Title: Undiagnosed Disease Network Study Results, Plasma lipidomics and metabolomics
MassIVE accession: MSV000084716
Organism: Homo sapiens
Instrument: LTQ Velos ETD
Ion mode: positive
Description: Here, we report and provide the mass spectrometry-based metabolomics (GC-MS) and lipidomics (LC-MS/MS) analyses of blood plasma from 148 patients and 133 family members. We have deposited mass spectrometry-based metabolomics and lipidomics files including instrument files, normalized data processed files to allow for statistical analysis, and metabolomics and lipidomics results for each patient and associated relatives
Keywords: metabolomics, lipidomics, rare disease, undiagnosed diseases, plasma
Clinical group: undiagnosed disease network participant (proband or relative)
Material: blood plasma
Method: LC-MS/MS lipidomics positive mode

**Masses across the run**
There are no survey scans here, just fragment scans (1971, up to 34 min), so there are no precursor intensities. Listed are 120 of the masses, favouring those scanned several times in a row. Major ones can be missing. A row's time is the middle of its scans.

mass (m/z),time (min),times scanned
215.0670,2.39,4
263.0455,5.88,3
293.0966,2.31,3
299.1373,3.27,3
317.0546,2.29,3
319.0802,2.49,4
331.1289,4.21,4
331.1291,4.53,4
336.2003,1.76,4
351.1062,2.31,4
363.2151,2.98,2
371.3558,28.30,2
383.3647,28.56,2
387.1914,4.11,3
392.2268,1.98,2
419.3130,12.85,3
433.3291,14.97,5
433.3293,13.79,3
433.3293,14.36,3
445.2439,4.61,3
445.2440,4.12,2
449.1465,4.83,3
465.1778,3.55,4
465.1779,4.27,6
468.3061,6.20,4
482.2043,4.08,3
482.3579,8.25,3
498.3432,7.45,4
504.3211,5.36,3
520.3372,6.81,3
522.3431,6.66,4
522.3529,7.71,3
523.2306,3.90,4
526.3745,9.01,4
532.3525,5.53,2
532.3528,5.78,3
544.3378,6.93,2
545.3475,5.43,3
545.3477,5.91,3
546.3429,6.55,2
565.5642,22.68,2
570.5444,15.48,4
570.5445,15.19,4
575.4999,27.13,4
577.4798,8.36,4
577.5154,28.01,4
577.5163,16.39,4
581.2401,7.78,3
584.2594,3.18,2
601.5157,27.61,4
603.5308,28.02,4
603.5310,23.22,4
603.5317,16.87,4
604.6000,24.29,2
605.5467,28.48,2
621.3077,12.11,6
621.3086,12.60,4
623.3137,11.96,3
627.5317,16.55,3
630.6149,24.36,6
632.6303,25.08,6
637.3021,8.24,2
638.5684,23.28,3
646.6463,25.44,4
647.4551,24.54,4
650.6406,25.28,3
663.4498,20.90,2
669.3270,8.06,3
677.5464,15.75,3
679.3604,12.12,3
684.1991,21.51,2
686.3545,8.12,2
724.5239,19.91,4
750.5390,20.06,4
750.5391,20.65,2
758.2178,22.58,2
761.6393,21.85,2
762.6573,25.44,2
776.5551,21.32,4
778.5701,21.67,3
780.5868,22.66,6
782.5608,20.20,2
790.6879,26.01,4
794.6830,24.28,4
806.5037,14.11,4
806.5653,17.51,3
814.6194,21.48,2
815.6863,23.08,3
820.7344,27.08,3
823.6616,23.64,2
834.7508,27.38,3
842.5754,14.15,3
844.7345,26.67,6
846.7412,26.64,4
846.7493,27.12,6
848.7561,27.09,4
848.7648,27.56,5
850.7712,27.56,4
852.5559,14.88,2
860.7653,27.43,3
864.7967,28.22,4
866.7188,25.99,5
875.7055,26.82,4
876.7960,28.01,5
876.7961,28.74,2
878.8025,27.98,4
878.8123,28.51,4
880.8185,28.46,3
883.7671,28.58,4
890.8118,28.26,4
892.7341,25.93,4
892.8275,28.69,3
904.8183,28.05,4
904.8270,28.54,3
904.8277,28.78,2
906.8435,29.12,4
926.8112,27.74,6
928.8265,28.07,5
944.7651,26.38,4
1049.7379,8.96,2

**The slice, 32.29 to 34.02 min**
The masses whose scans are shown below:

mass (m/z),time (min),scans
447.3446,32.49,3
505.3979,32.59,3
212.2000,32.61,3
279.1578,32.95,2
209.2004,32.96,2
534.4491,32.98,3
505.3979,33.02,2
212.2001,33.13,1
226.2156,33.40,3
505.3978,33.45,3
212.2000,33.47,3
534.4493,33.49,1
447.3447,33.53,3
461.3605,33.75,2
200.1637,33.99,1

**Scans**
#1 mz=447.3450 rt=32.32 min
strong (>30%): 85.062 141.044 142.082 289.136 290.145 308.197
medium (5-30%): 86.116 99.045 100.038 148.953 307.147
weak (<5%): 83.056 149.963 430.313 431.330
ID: Tentative composition C28H47O4+. A better scan would help confirm this. Some main peaks are unassigned, so the spectrum may be mixed.

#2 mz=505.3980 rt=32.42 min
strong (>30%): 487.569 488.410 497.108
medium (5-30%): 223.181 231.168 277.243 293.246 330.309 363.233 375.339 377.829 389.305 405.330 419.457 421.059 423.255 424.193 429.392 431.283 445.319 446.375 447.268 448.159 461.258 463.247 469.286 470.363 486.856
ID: Tentative composition C30H53N2O4+. A better scan would help confirm this.

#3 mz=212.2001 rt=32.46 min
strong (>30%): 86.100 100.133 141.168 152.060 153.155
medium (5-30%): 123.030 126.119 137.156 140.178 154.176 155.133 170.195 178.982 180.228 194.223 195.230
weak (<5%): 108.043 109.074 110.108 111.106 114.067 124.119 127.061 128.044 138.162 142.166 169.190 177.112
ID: Tentative composition C13H26NO+. A better scan would help confirm this. Some main peaks are unassigned, so the spectrum may be mixed.

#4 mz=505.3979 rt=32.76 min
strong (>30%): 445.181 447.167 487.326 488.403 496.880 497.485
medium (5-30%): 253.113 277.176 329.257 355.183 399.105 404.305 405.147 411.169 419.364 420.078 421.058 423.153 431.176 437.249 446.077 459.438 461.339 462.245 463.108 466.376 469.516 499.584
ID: Tentative composition C30H53N2O4+. A better scan would help confirm this. Some main peaks are unassigned, so the spectrum may be mixed.

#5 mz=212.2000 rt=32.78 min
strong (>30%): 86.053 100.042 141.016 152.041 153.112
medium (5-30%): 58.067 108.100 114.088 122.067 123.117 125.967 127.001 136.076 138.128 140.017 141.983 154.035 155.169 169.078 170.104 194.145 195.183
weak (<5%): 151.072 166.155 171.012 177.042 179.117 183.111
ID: Tentative composition C13H26NO+. A better scan would help confirm this. Some main peaks are unassigned, so the spectrum may be mixed.

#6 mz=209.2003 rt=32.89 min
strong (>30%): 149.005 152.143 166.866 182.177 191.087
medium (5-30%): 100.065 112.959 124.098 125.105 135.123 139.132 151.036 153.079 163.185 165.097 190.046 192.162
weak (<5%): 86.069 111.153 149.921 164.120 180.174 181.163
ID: Tentative composition C13H25N2+. Some main peaks are unassigned, so the spectrum may be mixed.

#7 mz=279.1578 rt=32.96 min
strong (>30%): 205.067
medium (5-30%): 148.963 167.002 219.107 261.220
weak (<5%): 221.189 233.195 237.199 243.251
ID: The ion is C16H23O4+. A better scan would help confirm this. Some main peaks are unassigned, so the spectrum may be mixed.

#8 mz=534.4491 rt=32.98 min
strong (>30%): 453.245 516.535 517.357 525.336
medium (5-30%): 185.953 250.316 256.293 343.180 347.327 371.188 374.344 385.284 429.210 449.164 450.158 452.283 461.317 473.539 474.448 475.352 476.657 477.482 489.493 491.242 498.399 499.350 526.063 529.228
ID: Tentative composition C33H60NO4+. Some main peaks are unassigned, so the spectrum may be mixed.

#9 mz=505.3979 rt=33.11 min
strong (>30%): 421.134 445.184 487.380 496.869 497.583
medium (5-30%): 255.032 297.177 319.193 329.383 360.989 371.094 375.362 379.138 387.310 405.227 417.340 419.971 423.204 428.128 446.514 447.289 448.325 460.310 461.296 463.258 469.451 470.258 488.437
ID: Tentative composition C30H53N2O4+. A better scan would help confirm this. Some main peaks are unassigned, so the spectrum may be mixed.

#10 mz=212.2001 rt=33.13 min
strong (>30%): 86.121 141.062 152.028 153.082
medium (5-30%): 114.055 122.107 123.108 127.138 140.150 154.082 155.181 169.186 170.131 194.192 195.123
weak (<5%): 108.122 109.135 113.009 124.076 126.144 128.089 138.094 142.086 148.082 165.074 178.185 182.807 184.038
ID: Tentative composition C13H26NO+. A better scan would help confirm this. Some main peaks are unassigned, so the spectrum may be mixed.

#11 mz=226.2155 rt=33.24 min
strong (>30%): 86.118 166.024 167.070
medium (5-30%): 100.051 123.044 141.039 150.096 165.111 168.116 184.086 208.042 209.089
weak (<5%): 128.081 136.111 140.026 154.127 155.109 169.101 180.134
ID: Not annotated.

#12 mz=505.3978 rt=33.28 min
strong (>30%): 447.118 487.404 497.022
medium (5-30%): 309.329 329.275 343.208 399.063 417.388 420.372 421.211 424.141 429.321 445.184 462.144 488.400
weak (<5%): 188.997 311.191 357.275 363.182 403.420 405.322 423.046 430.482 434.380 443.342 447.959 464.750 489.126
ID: Tentative composition C30H53N2O4+. A better scan would help confirm this. Some main peaks are unassigned, so the spectrum may be mixed.

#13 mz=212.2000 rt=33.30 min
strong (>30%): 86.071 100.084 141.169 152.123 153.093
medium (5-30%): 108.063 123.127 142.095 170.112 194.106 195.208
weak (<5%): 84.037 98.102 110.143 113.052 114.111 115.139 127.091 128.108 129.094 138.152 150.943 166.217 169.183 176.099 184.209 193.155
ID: Tentative composition C13H26NO+. A better scan would help confirm this. Some main peaks are unassigned, so the spectrum may be mixed.

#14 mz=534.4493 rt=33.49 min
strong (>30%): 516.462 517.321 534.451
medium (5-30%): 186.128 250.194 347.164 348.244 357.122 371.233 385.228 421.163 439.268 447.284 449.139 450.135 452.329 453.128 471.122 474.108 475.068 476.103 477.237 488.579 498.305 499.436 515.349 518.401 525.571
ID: Tentative composition C33H60NO4+. A better scan would help confirm this. Some main peaks are unassigned, so the spectrum may be mixed.

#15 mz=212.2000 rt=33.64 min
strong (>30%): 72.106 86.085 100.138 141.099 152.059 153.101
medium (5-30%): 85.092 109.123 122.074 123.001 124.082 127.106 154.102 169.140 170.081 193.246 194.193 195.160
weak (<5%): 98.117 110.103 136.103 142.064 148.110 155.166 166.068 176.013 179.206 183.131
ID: Tentative composition C13H26NO+. A better scan would help confirm this. Some main peaks are unassigned, so the spectrum may be mixed.

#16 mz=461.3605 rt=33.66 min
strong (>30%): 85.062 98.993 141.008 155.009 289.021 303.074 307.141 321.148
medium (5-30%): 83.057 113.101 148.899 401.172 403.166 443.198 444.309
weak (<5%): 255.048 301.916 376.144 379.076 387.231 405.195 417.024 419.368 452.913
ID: Tentative composition C29H49O4+. This ion alone may not settle the call. Some main peaks are unassigned, so the spectrum may be mixed.

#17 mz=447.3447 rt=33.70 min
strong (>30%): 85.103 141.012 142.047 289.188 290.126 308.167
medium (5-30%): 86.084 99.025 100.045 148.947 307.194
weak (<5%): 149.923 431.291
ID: Tentative composition C28H47O4+. A better scan would help confirm this. Some main peaks are unassigned, so the spectrum may be mixed.

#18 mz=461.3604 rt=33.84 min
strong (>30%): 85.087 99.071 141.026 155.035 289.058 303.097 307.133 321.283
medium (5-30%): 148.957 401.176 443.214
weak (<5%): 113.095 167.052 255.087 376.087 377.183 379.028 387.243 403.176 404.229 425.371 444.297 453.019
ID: Tentative composition C29H49O4+. This ion alone may not settle the call. Some main peaks are unassigned, so the spectrum may be mixed.

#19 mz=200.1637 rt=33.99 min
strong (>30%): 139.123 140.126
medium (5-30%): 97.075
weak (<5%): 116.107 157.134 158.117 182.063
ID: Tentative composition C11H22NO2+. The call may need more than this one scan.

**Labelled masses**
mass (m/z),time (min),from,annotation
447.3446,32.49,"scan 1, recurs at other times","tentatively C28H47O4+ (the spectrum may be mixed) (perhaps background, or a peak's tail)"
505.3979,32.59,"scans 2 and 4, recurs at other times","tentatively C30H53N2O4+ (perhaps background, or a peak's tail)"
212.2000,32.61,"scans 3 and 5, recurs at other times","tentatively C13H26NO+ (the spectrum may be mixed) (perhaps background, or a peak's tail)"
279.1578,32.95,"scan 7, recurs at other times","probably C16H23O4+ (the spectrum may be mixed) (perhaps background, or a peak's tail)"
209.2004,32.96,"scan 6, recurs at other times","tentatively C13H25N2+ (the spectrum may be mixed) (perhaps background, or a peak's tail)"
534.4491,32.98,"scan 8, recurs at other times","tentatively C33H60NO4+ (the spectrum may be mixed) (perhaps background, or a peak's tail)"
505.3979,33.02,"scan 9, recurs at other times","tentatively C30H53N2O4+ (the spectrum may be mixed) (perhaps background, or a peak's tail)"
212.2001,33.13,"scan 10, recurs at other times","tentatively C13H26NO+ (the spectrum may be mixed) (perhaps background, or a peak's tail)"
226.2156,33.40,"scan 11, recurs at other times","no label (perhaps background, or a peak's tail)"
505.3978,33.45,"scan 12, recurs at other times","tentatively C30H53N2O4+ (the spectrum may be mixed) (perhaps background, or a peak's tail)"
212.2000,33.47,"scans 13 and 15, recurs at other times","tentatively C13H26NO+ (the spectrum may be mixed) (perhaps background, or a peak's tail)"
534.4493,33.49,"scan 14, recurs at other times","tentatively C33H60NO4+ (the spectrum may be mixed) (perhaps background, or a peak's tail)"
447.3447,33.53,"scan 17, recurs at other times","tentatively C28H47O4+ (the spectrum may be mixed) (perhaps background, or a peak's tail)"
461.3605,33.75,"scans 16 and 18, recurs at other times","tentatively C29H49O4+ (the spectrum may be mixed) (perhaps background, or a peak's tail)"
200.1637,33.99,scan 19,tentatively C11H22NO2+